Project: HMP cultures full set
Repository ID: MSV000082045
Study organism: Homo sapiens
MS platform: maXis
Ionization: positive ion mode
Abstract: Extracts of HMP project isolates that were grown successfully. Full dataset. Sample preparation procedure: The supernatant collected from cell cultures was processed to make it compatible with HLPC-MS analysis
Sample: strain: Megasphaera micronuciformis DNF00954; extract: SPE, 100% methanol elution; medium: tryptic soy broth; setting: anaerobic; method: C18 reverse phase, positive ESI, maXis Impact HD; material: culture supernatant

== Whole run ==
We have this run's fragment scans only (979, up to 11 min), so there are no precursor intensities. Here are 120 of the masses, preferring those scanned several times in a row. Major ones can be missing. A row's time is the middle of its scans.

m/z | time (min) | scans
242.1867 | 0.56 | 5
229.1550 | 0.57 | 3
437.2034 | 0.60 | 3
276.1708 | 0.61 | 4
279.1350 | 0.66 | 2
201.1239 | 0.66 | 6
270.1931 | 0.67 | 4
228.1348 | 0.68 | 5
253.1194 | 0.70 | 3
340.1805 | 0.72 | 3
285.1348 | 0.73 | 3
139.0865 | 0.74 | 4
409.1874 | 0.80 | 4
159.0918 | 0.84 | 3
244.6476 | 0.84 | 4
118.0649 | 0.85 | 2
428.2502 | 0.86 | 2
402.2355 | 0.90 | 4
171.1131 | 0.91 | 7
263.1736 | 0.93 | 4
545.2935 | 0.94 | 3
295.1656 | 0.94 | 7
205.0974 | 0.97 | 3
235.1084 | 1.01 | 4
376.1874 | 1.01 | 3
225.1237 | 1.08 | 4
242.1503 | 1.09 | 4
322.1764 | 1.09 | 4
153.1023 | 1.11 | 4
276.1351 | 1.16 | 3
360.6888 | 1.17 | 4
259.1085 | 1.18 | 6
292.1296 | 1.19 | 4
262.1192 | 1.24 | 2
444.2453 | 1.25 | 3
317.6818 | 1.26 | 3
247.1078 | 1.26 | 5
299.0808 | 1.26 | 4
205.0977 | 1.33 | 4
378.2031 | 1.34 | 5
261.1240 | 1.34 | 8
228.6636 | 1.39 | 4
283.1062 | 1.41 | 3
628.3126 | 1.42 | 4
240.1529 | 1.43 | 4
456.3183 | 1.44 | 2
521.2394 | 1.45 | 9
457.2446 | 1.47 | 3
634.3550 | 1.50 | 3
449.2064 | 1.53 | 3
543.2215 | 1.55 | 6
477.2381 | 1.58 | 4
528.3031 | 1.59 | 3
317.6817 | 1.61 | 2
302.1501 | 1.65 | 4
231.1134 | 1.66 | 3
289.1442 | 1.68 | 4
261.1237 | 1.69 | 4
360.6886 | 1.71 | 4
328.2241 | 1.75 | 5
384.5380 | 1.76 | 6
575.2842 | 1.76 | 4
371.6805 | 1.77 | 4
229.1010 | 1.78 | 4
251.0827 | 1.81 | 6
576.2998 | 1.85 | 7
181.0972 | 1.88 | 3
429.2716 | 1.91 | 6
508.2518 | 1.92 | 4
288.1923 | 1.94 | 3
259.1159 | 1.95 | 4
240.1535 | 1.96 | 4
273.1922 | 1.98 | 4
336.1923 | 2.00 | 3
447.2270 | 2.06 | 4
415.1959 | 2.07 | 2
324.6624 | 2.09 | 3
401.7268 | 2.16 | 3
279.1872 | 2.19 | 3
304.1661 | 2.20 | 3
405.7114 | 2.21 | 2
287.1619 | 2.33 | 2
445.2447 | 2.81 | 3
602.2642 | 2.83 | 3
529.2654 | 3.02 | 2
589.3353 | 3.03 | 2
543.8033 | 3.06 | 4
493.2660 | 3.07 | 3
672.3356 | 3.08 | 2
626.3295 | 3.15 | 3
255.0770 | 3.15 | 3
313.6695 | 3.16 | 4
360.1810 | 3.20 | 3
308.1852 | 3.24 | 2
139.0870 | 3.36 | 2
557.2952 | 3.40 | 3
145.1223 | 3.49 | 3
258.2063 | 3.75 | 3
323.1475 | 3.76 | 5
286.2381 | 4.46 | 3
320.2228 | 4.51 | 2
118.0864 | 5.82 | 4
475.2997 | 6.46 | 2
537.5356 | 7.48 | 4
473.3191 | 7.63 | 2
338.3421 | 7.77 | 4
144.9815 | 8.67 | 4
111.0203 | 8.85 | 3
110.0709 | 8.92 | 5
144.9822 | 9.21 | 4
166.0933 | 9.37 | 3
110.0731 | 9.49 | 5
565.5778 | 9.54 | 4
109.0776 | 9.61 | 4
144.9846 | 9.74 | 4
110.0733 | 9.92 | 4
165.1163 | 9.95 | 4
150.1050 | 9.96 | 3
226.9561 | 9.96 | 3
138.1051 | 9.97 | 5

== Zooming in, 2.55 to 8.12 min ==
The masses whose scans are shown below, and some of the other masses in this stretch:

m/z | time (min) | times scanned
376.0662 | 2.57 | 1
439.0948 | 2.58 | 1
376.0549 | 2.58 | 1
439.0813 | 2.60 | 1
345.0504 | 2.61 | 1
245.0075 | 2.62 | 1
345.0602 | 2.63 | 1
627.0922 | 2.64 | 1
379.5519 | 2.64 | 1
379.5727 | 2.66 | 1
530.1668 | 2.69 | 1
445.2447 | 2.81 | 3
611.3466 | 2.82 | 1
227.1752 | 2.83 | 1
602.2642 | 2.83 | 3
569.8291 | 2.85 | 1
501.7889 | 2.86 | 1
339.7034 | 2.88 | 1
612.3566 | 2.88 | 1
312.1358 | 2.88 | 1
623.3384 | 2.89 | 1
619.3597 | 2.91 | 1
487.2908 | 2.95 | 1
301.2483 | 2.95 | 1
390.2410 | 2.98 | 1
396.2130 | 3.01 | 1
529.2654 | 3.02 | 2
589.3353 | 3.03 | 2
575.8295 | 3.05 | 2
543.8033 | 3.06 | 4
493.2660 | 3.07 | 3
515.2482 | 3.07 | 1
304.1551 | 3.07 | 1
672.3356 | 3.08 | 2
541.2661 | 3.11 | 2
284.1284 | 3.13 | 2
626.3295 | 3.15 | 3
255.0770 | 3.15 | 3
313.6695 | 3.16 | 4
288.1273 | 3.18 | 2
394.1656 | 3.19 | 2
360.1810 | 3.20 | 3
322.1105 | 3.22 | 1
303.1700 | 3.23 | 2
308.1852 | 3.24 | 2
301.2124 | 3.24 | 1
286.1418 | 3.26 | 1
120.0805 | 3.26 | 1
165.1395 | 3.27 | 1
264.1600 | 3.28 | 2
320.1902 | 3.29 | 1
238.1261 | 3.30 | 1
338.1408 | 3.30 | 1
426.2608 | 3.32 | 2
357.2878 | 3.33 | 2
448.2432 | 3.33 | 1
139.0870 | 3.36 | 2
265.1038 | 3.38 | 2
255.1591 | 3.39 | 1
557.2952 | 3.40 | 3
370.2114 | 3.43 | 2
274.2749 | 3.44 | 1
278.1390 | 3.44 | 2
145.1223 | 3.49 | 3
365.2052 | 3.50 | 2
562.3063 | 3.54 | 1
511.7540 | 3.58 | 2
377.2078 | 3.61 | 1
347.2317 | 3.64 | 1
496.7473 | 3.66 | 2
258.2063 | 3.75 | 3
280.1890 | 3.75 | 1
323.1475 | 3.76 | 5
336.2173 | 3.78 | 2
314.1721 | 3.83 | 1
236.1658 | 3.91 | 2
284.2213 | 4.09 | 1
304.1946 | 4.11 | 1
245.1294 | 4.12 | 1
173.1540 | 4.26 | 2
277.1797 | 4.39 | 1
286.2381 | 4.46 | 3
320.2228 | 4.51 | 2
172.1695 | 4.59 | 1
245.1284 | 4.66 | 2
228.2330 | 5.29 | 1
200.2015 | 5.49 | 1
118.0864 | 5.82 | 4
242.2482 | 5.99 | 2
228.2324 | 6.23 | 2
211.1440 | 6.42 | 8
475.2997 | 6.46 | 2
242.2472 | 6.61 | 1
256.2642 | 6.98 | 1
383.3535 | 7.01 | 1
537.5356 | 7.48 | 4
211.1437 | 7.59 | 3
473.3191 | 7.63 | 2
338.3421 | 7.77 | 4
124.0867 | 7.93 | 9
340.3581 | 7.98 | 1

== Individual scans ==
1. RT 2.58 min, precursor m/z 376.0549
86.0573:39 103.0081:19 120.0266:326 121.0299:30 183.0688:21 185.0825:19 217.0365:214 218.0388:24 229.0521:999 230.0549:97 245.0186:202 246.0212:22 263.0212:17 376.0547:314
No confident match or formula.

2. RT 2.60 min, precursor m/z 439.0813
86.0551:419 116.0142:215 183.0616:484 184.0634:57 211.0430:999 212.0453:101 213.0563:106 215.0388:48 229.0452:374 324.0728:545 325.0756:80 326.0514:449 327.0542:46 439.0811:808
Ranked ion formulas (unconfirmed): C18H19N2O9S+ 0.14.

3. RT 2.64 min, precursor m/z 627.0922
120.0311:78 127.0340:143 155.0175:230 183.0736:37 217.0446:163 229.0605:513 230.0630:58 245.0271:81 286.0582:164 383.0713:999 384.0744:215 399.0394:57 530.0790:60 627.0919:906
Ranked ion formulas (unconfirmed): C24H23N2O18+ 0.13.

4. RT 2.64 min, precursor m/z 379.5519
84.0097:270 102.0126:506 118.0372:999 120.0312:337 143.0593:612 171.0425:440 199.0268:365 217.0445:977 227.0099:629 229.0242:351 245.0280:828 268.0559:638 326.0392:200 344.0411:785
No confident match or formula.

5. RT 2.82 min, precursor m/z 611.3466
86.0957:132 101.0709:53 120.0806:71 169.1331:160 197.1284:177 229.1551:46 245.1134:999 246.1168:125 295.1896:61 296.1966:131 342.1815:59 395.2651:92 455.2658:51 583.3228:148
Low-mass fragments fit 101.0709 C4H9N2O+, 86.0957 C5H12N+.

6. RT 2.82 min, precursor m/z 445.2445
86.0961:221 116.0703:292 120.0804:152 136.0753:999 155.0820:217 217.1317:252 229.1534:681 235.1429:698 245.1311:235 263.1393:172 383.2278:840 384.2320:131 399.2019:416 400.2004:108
Ranked ion formulas (unconfirmed): C23H33N4O5+ 0.08. Mass differences fit C2H6O to 399.2019. Low-mass fragments fit 116.0703 C5H10NO2+, 86.0961 C5H12N+.

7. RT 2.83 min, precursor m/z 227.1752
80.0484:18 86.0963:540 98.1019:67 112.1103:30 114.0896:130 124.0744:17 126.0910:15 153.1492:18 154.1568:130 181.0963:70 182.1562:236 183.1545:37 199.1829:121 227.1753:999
The ion is C12H23N2O2+. A better scan would help confirm this.

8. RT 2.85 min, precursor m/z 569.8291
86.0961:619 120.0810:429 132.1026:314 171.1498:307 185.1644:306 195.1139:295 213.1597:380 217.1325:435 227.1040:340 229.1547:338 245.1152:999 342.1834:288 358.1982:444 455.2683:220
Low-mass fragments fit 132.1026 C6H14NO2+, 86.0961 C5H12N+.

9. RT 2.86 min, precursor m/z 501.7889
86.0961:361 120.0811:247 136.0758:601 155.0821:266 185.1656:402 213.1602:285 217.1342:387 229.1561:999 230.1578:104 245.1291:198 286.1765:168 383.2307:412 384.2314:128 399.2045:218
Low-mass fragments fit 86.0961 C5H12N+.

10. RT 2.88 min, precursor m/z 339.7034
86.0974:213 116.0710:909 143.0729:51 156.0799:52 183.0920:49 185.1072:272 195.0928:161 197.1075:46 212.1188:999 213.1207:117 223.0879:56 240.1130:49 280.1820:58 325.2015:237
Low-mass fragments fit 116.0710 C5H10NO2+, 86.0974 C5H12N+.

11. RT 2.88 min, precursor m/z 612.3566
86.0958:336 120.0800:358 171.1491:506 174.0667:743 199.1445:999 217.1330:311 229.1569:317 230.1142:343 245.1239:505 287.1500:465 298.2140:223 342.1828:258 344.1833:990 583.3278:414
Low-mass fragments fit 86.0958 C5H12N+.

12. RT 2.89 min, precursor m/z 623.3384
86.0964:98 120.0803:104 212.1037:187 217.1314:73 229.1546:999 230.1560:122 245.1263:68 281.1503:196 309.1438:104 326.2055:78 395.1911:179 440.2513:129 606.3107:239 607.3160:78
Ion C29H47N6O9+, likely [M+H]+ of C29H46N6O9; structure open.
Peak formulas, by exact mass: 86.0964 C5H12N+; 212.1037 C9H14N3O3+; 229.1546 C11H21N2O3+; 606.3107 C29H44N5O9+ (NH3 lost)

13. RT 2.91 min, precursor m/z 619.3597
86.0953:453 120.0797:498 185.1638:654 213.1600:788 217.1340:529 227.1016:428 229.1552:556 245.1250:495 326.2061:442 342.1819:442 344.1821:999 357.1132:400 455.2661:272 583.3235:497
Low-mass fragments fit 86.0953 C5H12N+.

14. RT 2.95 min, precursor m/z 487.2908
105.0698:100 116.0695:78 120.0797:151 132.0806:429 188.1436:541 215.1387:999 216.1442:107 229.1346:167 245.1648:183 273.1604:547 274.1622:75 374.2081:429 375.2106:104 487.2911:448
Ion C26H39N4O5+, likely [M+H]+ of C26H38N4O5; structure open.
Peak formulas, by exact mass: 105.0698 C8H9+; 132.0806 C9H10N+; 188.1436 C13H18N+; 215.1387 C10H19N2O3+; 229.1346 C14H17N2O+; 245.1648 C15H21N2O+; 273.1604 C16H21N2O2+; 374.2081 C20H28N3O4+; 487.2911 C26H39N4O5+ (precursor)

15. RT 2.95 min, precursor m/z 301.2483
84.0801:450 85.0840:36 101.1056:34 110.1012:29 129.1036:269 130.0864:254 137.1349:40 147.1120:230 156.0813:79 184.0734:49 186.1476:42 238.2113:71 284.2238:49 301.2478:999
Tentatively Lys-C10:0, CCCCCCCCCC(=O)NC(CCCCN)C(=O)O or a related isomer (C16H32N2O3, [M+H]+). A better scan would help confirm this.
Possible structures for C16H32N2O3 [M+H]+ (probability): 18% Lys-C10:0, CCCCCCCCCC(=O)NC(CCCCN)C(=O)O; 8% C10:0 N-Acyl Lysine, CCCCCCCCCC(=O)NCCCCC(N)C(=O)O; 74% other
Peak formulas, by exact mass: 84.0801 C5H10N+; 130.0864 C6H12NO2+; 147.1120 C6H15N2O2+; 186.1476 C10H20NO2+; 284.2238 C16H30NO3+ (NH3 lost); 301.2478 C16H33N2O3+ (precursor)

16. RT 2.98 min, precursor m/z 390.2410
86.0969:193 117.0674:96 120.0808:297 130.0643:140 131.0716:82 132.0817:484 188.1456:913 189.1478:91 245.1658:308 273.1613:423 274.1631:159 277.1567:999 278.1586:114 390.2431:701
Ranked ion formulas (unconfirmed): C18H36N3O4S+ 0.14. Low-mass fragments fit 132.0817 C9H10N+, 86.0969 C5H12N+.

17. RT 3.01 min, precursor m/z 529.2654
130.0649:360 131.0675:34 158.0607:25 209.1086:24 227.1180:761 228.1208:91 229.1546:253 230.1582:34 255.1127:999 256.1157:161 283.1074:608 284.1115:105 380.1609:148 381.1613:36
Best ion formula, uncertain: C27H37N4O7+. Another ion of the same compound would help confirm this.
Peak formulas, by exact mass: 130.0649 C9H8N+; 227.1180 C14H15N2O+; 229.1546 C11H21N2O3+; 255.1127 C15H15N2O2+; 283.1074 C16H15N2O3+; 380.1609 C21H22N3O4+

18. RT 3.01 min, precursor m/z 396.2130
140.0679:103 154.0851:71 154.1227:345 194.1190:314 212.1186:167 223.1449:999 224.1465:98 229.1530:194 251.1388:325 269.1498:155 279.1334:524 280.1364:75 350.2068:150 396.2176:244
Ion C19H30N3O6+, likely [M+H]+ of C19H29N3O6; structure open. A better scan would help confirm this.
Peak formulas, by exact mass: 154.0851 C8H12NO2+; 154.1227 C9H16NO+; 212.1186 C13H14N3+; 223.1449 C12H19N2O2+; 229.1530 C11H21N2O3+; 251.1388 C13H19N2O3+; 269.1498 C13H21N2O4+; 279.1334 C14H19N2O4+; 350.2068 C18H28N3O4+ (CH2O2 lost)

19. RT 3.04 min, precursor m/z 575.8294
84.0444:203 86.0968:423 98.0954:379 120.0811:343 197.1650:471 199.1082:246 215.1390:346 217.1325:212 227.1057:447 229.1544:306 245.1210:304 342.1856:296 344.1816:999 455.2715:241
Low-mass fragments fit 98.0954 C6H12N+, 86.0968 C5H12N+, 84.0444 C4H6NO+.

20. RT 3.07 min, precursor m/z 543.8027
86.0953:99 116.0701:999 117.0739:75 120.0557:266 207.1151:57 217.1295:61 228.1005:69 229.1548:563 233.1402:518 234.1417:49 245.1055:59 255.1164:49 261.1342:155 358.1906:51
Low-mass fragments fit 116.0701 C5H10NO2+, 86.0953 C5H12N+.

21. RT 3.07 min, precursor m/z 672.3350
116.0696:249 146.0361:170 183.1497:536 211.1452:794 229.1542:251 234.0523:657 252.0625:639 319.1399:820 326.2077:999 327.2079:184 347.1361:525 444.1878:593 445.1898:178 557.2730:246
Low-mass fragments fit 116.0696 C5H10NO2+.

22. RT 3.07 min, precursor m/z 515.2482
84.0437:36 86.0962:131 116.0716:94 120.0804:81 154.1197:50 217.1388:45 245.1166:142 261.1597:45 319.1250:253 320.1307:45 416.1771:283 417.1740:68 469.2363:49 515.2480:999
Ion C24H36N4NaO7+, likely [M+Na]+ of C24H36N4O7; structure open. Another ion of the same compound would help confirm this.
Peak formulas, by exact mass: 84.0437 C4H6NO+; 86.0962 C5H12N+; 116.0716 C5H10NO2+; 154.1197 C7H17NNaO+; 245.1166 C15H17O3+; 416.1771 C19H27N3NaO6+ (C5H9NO lost); 515.2480 C24H36N4NaO7+ (precursor)

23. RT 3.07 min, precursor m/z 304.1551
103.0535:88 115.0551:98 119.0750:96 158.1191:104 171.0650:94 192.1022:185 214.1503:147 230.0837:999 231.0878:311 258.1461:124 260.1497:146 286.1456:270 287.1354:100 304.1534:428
Ion C17H22NO4+, likely [M+H]+ of C17H21NO4; structure open.

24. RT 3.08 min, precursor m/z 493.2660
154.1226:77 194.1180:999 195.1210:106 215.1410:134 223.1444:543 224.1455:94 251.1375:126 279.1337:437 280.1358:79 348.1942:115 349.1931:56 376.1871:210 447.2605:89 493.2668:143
Comes out with scan 22, and the two masses fit one molecule, C24H36N4O7, as [M+Na]+ there and [M+H]+ here. The ion is then C24H37N4O7+.
Peak formulas, by exact mass: 154.1226 C9H16NO+; 194.1180 C11H16NO2+; 215.1410 C13H17N3+•; 223.1444 C12H19N2O2+; 251.1375 C13H19N2O3+; 279.1337 C14H19N2O4+; 349.1931 C22H25N2O2+; 376.1871 C19H26N3O5+; 447.2605 C23H35N4O5+ (CH2O2 lost); 493.2668 C24H37N4O7+ (precursor)

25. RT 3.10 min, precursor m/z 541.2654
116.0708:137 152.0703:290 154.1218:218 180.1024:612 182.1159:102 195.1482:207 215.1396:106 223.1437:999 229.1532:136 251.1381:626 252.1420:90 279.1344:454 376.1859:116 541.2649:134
Low-mass fragments fit 116.0708 C5H10NO2+.

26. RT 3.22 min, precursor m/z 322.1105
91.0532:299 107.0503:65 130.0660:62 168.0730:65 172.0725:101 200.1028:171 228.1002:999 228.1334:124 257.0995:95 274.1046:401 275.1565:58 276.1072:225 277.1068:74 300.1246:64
Best ion formula, uncertain: C16H20NO4S+.
Possible structures for C16H19NO4S [M+H]+ (probability): 14% CSCCC(C(=O)O)N1C(=O)C2C3C=CC(C4CC34)C2C1=O; 86% other
Peak formulas, by exact mass: 91.0532 C7H7+; 107.0503 C7H7O+; 130.0660 C9H8N+; 228.1002 C14H14NO2+ (C2H6O2S lost); 276.1072 C15H18NO2S+ (CH2O2 lost)

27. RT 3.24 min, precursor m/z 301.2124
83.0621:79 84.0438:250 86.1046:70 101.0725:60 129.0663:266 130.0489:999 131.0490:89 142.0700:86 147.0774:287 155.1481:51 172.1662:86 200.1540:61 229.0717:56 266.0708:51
Likely Gln-C10:0, CCCCCCCCCC(=O)NC(CCC(N)=O)C(=O)O or a close isomer (C15H28N2O4, [M+H]+).
Possible structures for C15H28N2O4 [M+H]+ (probability): 22% Gln-C10:0, CCCCCCCCCC(=O)NC(CCC(N)=O)C(=O)O; 78% other
Peak formulas, by exact mass: 84.0438 C4H6NO+; 129.0663 C5H9N2O2+; 130.0489 C5H8NO3+; 131.0490 C9H7O+; 147.0774 C5H11N2O3+

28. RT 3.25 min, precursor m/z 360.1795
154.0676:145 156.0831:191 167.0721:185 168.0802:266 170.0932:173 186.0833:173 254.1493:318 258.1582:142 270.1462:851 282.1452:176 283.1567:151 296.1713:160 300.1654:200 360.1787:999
Best ion formula, uncertain: C20H26NO5+. A better scan would help confirm this.
Peak formulas, by exact mass: 167.0721 C12H9N+•; 168.0802 C12H10N+; 254.1493 C14H22O4+•; 270.1462 C14H22O5+•; 282.1452 C15H22O5+•; 283.1567 C18H21NO2+•; 360.1787 C20H26NO5+ (precursor)

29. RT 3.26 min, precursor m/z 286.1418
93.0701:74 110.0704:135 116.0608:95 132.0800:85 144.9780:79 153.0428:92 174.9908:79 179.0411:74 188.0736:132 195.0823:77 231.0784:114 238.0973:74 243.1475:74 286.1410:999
The ion is C15H21NNaO3+. Another ion of the same compound would help confirm this.

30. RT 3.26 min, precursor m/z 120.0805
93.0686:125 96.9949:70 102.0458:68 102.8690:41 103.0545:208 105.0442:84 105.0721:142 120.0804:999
The ion is C8H10N+. A better scan would help confirm this.
Peak formulas, by exact mass: 93.0686 C7H9+ (HCN lost); 102.0458 C8H6+•; 103.0545 C8H7+ (NH3 lost)

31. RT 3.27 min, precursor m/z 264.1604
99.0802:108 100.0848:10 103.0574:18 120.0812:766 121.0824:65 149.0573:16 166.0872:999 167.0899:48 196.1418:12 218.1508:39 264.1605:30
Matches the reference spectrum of Phe-C6:0. Formula C15H21NO3, ion [M+H]+, structure CCCCCC(=O)NC(Cc1ccccc1)C(=O)O.
Peak formulas, by exact mass: 99.0802 C6H11O+ from *C(=O)CCCCC; 166.0872 C9H12NO2+ from *NC(Cc1ccccc1)C(=O)O; 264.1605 C15H22NO3+ (precursor)

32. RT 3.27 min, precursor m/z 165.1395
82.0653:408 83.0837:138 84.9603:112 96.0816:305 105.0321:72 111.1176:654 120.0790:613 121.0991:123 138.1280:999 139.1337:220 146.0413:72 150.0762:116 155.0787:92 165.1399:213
Ion C10H17N2+, likely [M+H]+ of C10H16N2; structure open. A better scan would help confirm this.
Possible structures for C10H16N2 [M+H]+ (probability): 13% 2,5-diisocyano-2,4-dimethylhexane, [C-]#[N+]C(C)C(C)CC(C)(C)[N+]#[C-]; 5% 1-azabicyclo[4.3.1]decane-8-carbonitrile, N#CC1CC2CCCCN(C1)C2; 82% other
Peak formulas, by exact mass: 82.0653 C5H8N+ (C5H9N lost); 96.0816 C6H10N+ (C4H7N lost); 111.1176 C8H15+ (C2H2N2 lost); 138.1280 C9H16N+ (HCN lost); 165.1399 C10H17N2+ (precursor)

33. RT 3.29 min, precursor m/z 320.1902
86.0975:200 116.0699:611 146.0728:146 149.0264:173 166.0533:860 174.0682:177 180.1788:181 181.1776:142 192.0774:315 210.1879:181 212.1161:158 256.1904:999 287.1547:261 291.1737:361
Ion C15H30NO4S+, likely [M+H]+ of C15H29NO4S; structure open. A better scan would help confirm this.
Peak formulas, by exact mass: 86.0975 C5H12N+; 116.0699 C5H10NO2+; 146.0728 C10H10O+•; 149.0264 C5H9O3S+; 166.0533 C5H12NO3S+; 256.1904 C14H26NO3+ (CH4OS lost)

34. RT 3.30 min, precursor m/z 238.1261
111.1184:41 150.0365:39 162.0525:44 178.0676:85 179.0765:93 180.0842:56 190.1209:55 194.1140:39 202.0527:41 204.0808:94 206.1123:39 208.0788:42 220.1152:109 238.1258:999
Best ion formula, uncertain: C13H20NOS+.

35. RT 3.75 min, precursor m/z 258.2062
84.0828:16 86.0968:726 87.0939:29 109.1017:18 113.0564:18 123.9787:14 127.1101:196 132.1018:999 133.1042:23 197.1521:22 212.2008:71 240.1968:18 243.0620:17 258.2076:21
Ion C14H28NO3+, likely [M+H]+ of C14H27NO3; structure open.
Possible structures for C14H27NO3 [M+H]+ (probability): 14% Leu-C8:0, CCCCCCCC(=O)NC(CC(C)C)C(=O)O; 6% 3-methyl-2-(octanoylamino)pentanoic acid, CCCCCCCC(=O)NC(C(=O)O)C(C)CC (in silico); 80% other
Peak formulas, by exact mass: 86.0968 C5H12N+; 132.1018 C6H14NO2+; 212.2008 C13H26NO+ (CH2O2 lost); 258.2076 C14H28NO3+ (precursor)

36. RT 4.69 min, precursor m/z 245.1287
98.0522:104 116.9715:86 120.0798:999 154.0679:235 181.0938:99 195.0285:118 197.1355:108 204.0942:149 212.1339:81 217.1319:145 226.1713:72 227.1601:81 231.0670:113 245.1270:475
Ion C14H17N2O2+, likely [M+H]+ of C14H16N2O2; structure open.
Possible structures for C14H16N2O2 [M+H]+ (probability): 14% cyclo(L-Phe-D-Pro), O=C1NC(Cc2ccccc2)C(=O)N2CCCC12; 3% CC1C(=O)N2CCCC2C(=O)N1c1ccccc1; 83% other
Peak formulas, by exact mass: 217.1319 C13H17N2O+ (CO lost); 245.1270 C14H17N2O2+ (precursor)

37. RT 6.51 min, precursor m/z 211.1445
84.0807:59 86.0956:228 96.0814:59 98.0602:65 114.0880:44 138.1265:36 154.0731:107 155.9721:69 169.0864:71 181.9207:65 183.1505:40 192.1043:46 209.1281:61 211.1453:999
The ion is C11H19N2O2+.
Possible structures for C11H18N2O2 [M+H]+ (probability): 14% CCCCC1NC(=O)C2CCCN2C1=O; 9% Cyclo(proline-leucine), CC(C)CC1NC(=O)C2CCCN2C1=O; 77% other
Peak formulas, by exact mass: 84.0807 C5H10N+; 86.0956 C5H12N+; 96.0814 C6H10N+; 98.0602 C5H8NO+; 138.1265 C9H16N+ (C2H3NO2 lost); 154.0731 C7H10N2O2+•; 183.1505 C10H19N2O+ (CO lost); 211.1453 C11H19N2O2+ (precursor)

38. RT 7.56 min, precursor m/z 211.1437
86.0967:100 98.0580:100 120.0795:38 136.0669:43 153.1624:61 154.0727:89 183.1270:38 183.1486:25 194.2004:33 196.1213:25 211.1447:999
Ion C11H19N2O2+, likely [M+H]+ of C11H18N2O2; structure open.
Possible structures for C11H18N2O2 [M+H]+ (probability): 35% Cyclo(proline-leucine), CC(C)CC1NC(=O)C2CCCN2C1=O; 65% other
Peak formulas, by exact mass: 86.0967 C5H12N+; 154.0727 C7H10N2O2+•; 183.1486 C10H19N2O+ (CO lost); 196.1213 C10H16N2O2+•; 211.1447 C11H19N2O2+ (precursor)

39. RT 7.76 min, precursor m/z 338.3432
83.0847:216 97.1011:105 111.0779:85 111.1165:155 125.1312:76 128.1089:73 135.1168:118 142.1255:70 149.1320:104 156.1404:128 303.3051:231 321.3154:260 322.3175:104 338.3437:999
Ion C22H44NO+, likely [M+H]+ of C22H43NO; structure open.
Peak formulas, by exact mass: 83.0847 C6H11+; 97.1011 C7H13+; 111.1165 C8H15+; 125.1312 C9H17+; 135.1168 C10H15+; 149.1320 C11H17+; 303.3051 C22H39+ (H2O + NH3 lost); 321.3154 C22H41O+ (NH3 lost); 338.3437 C22H44NO+ (precursor)

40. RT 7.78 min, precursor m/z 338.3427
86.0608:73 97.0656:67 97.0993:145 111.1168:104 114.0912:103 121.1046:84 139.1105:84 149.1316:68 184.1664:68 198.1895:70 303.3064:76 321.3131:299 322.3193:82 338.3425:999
Ion C22H44NO+, likely [M+H]+ of C22H43NO; structure open. Likely class: Fatty Acyls.
Peak formulas, by exact mass: 86.0608 C4H8NO+; 97.0656 C6H9O+; 111.1168 C8H15+; 114.0912 C6H12NO+; 139.1105 C9H15O+; 149.1316 C11H17+; 303.3064 C22H39+ (H2O + NH3 lost); 321.3131 C22H41O+ (NH3 lost); 338.3425 C22H44NO+ (precursor)

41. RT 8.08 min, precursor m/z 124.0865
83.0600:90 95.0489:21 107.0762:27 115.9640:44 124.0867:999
The ion is C6H10N3+.
Peak formulas, by exact mass: 83.0600 C4H7N2+ (C2H3N lost); 95.0489 C4H5N3+•; 124.0867 C6H10N3+ (precursor)

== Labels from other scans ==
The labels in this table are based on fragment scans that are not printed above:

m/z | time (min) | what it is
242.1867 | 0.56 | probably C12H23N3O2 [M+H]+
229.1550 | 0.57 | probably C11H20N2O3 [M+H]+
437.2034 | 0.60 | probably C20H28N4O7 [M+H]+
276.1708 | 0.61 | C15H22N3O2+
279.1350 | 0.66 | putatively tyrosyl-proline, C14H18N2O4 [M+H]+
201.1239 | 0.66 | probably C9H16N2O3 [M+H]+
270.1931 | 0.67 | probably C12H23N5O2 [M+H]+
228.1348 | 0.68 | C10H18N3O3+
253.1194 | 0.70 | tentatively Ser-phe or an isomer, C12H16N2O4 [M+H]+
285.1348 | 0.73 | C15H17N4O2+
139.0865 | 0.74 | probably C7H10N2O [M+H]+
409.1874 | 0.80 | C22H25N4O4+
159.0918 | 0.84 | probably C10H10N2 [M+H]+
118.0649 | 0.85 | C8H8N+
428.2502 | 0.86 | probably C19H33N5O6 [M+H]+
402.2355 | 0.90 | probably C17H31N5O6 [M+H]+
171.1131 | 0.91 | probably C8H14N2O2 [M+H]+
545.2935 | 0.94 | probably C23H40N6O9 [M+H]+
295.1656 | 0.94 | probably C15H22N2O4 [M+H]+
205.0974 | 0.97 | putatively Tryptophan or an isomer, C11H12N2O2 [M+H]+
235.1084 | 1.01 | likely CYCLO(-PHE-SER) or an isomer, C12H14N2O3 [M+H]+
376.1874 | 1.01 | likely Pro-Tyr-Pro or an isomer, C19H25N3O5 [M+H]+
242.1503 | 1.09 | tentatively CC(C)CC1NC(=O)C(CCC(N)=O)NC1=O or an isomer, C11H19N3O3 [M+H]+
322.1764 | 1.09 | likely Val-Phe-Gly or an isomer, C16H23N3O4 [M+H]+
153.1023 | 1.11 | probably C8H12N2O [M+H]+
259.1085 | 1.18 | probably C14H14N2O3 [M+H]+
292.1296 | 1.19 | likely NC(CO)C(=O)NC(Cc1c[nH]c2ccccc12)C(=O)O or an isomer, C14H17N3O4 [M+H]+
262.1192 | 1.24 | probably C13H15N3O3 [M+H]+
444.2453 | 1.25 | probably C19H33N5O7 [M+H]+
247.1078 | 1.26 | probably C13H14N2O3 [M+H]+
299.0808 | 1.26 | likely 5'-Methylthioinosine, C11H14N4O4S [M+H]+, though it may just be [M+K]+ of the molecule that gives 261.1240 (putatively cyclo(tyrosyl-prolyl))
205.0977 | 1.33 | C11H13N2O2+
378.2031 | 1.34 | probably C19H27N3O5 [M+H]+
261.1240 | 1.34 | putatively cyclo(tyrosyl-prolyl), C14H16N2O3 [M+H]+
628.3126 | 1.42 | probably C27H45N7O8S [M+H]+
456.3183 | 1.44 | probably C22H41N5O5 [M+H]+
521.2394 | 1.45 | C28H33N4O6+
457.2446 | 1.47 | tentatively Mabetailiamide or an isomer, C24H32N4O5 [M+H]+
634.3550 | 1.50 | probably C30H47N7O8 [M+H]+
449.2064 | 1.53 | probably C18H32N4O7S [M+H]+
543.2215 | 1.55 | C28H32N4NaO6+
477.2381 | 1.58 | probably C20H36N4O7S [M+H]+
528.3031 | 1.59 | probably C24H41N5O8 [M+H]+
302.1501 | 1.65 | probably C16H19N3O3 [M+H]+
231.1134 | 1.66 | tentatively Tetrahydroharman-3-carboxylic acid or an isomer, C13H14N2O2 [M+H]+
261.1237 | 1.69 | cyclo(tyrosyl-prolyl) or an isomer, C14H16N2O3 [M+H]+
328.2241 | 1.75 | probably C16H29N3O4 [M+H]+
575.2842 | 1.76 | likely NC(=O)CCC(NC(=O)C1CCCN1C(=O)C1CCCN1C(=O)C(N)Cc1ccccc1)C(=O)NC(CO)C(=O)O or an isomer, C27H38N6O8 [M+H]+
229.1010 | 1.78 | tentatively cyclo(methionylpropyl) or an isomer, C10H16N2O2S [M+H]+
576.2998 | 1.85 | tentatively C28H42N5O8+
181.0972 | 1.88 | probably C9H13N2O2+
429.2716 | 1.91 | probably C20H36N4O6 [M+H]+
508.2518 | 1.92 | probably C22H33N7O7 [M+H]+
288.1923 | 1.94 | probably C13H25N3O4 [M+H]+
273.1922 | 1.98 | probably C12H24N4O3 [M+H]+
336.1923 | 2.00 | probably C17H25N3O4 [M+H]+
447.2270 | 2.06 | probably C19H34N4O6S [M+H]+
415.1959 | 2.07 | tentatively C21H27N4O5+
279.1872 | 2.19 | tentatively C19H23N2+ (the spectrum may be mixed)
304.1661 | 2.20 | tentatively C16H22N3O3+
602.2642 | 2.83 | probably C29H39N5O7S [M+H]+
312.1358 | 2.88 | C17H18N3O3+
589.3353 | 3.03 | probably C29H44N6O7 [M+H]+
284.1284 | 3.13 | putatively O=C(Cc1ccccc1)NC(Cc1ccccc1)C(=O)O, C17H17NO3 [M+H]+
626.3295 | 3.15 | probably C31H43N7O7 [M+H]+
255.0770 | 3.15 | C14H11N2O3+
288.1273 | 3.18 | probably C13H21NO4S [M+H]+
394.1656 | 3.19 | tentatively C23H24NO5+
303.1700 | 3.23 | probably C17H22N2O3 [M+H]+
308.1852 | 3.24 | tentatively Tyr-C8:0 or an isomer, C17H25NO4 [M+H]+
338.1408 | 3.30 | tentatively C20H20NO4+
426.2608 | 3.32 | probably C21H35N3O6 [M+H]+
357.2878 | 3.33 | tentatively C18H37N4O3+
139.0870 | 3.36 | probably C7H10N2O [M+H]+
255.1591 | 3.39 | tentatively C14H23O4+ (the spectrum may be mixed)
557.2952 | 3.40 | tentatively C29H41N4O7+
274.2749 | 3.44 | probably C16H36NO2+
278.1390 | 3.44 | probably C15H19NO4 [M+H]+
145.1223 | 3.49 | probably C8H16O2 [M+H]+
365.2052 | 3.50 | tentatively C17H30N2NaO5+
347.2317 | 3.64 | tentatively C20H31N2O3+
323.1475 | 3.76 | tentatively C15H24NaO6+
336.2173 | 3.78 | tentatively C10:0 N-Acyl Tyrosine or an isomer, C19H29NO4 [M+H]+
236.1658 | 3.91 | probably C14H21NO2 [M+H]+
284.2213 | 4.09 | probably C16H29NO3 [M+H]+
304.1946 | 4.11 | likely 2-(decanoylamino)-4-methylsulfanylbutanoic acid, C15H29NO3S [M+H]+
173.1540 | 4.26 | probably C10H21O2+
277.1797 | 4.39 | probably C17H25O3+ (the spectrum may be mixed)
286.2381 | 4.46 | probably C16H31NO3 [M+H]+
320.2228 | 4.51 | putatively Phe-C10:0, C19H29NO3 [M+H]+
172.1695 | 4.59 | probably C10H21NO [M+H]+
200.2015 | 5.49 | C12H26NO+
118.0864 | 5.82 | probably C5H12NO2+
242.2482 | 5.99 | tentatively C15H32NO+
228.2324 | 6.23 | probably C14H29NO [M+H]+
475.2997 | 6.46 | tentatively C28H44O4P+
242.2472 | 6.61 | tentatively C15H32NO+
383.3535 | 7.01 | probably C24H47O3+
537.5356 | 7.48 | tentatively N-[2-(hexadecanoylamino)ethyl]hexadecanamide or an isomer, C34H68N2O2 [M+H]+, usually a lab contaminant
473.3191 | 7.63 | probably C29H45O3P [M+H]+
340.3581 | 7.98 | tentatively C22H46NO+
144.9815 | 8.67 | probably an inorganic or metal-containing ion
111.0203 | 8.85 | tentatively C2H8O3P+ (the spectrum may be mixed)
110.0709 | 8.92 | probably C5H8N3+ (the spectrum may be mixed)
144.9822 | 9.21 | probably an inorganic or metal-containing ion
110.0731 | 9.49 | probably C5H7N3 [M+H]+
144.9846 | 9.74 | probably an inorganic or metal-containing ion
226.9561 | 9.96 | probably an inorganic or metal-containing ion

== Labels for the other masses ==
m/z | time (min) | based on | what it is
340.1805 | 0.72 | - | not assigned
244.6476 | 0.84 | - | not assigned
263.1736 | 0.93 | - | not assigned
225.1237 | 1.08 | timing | probably [M+H-NH3]+ of the molecule that gives 242.1503 (tentatively CC(C)CC1NC(=O)C(CCC(N)=O)NC1=O or an isomer)
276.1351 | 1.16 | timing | probably [M+NH4]+ of the molecule that gives 259.1085 (C14H14N2O3)
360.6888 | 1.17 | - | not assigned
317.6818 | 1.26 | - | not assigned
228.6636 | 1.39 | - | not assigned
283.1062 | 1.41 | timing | probably [M+Na]+ of the molecule that gives 261.1240 (putatively cyclo(tyrosyl-prolyl))
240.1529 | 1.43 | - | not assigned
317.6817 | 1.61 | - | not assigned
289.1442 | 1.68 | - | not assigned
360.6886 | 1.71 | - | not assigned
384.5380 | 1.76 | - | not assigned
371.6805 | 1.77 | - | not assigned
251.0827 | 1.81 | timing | probably [M+Na]+ of the molecule that gives 229.1010 (tentatively cyclo(methionylpropyl) or an isomer)
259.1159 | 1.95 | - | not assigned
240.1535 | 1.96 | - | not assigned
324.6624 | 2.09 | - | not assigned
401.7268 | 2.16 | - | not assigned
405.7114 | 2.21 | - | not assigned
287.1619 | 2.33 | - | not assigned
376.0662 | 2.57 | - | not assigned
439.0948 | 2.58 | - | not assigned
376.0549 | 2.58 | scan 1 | not assigned
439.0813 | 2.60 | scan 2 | not assigned
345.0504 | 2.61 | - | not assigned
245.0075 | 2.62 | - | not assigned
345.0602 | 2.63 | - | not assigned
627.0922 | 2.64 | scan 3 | not assigned
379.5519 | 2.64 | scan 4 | not assigned
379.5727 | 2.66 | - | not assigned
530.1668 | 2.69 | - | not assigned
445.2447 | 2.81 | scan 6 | not assigned
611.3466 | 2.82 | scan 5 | not assigned
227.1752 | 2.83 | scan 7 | probably C12H23N2O2+
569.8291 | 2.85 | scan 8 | not assigned
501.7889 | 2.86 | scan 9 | not assigned
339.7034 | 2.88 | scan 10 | not assigned
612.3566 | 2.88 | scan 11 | not assigned
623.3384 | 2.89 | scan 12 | probably C29H46N6O9 [M+H]+
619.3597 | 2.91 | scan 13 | not assigned
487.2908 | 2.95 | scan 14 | probably C26H38N4O5 [M+H]+
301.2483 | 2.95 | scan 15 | tentatively Lys-C10:0 or an isomer, C16H32N2O3 [M+H]+
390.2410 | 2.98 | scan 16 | not assigned
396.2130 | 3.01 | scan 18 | probably C19H29N3O6 [M+H]+
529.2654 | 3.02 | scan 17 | tentatively C27H37N4O7+
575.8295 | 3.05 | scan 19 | not assigned
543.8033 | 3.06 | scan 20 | not assigned
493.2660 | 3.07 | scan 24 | probably C24H36N4O7 [M+H]+
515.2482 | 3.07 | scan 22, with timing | probably [M+Na]+ of the molecule that gives 493.2660 (C24H36N4O7)
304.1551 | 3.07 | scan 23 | probably C17H21NO4 [M+H]+
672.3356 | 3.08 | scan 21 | not assigned
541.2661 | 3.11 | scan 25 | not assigned
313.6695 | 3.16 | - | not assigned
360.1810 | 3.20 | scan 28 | tentatively C20H26NO5+
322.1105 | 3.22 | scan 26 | tentatively C16H20NO4S+
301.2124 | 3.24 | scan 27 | likely Gln-C10:0 or an isomer, C15H28N2O4 [M+H]+
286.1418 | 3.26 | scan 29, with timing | probably [M+Na]+ of the molecule that gives 264.1600 (putatively Phe-C6:0)
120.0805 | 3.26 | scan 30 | probably C8H10N+
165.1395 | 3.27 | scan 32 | probably C10H16N2 [M+H]+
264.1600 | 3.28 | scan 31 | putatively Phe-C6:0, C15H21NO3 [M+H]+
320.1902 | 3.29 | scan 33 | probably C15H29NO4S [M+H]+
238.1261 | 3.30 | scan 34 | tentatively C13H20NOS+
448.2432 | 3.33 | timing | probably [M+Na]+ of the molecule that gives 426.2608 (C21H35N3O6)
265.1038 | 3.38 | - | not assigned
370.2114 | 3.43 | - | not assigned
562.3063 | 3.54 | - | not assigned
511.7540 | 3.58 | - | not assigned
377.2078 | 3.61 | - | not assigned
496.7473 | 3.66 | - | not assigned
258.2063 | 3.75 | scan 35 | probably C14H27NO3 [M+H]+
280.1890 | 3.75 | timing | probably [M+Na]+ of the molecule that gives 258.2063 (C14H27NO3)
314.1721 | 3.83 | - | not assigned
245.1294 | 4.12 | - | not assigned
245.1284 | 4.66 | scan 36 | probably C14H16N2O2 [M+H]+
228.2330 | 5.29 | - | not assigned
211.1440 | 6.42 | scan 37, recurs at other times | C11H19N2O2+ (perhaps background, or a peak's tail)
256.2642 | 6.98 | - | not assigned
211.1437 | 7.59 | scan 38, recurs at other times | probably C11H18N2O2 [M+H]+ (perhaps background, or a peak's tail)
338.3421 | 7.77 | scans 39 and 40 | probably C22H43NO [M+H]+
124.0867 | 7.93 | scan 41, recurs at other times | C6H10N3+ (perhaps background, or a peak's tail)
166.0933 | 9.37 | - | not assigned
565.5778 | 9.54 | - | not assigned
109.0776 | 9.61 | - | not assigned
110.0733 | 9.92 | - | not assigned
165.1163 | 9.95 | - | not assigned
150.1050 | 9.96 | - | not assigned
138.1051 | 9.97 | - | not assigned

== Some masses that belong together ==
- At 1.09 min, 2 masses probably come from one molecule, tentatively CC(C)CC1NC(=O)C(CCC(N)=O)NC1=O or an isomer (C11H19N3O3): 242.1503 [M+H]+ and 225.1237 [M+H-NH3]+.
- At 1.18 min, 2 masses probably come from one molecule, C14H14N2O3: 259.1085 [M+H]+ and 276.1351 [M+NH4]+.
- At 1.34 min, 2 masses probably come from one molecule, putatively cyclo(tyrosyl-prolyl) (C14H16N2O3): 261.1240 [M+H]+ and 283.1062 [M+Na]+.
- At 1.78 min, 2 masses probably come from one molecule, tentatively cyclo(methionylpropyl) or an isomer (C10H16N2O2S): 229.1010 [M+H]+ and 251.0827 [M+Na]+.
- At 3.07 min, 2 masses probably come from one molecule, C24H36N4O7: 493.2660 [M+H]+ and 515.2482 [M+Na]+.
- At 3.28 min, 2 masses probably come from one molecule, putatively Phe-C6:0 (C15H21NO3): 264.1600 [M+H]+ and 286.1418 [M+Na]+.
- At 3.32 min, 2 masses probably come from one molecule, C21H35N3O6: 426.2608 [M+H]+ and 448.2432 [M+Na]+.
- At 3.75 min, 2 masses probably come from one molecule, C14H27NO3: 258.2063 [M+H]+ and 280.1890 [M+Na]+.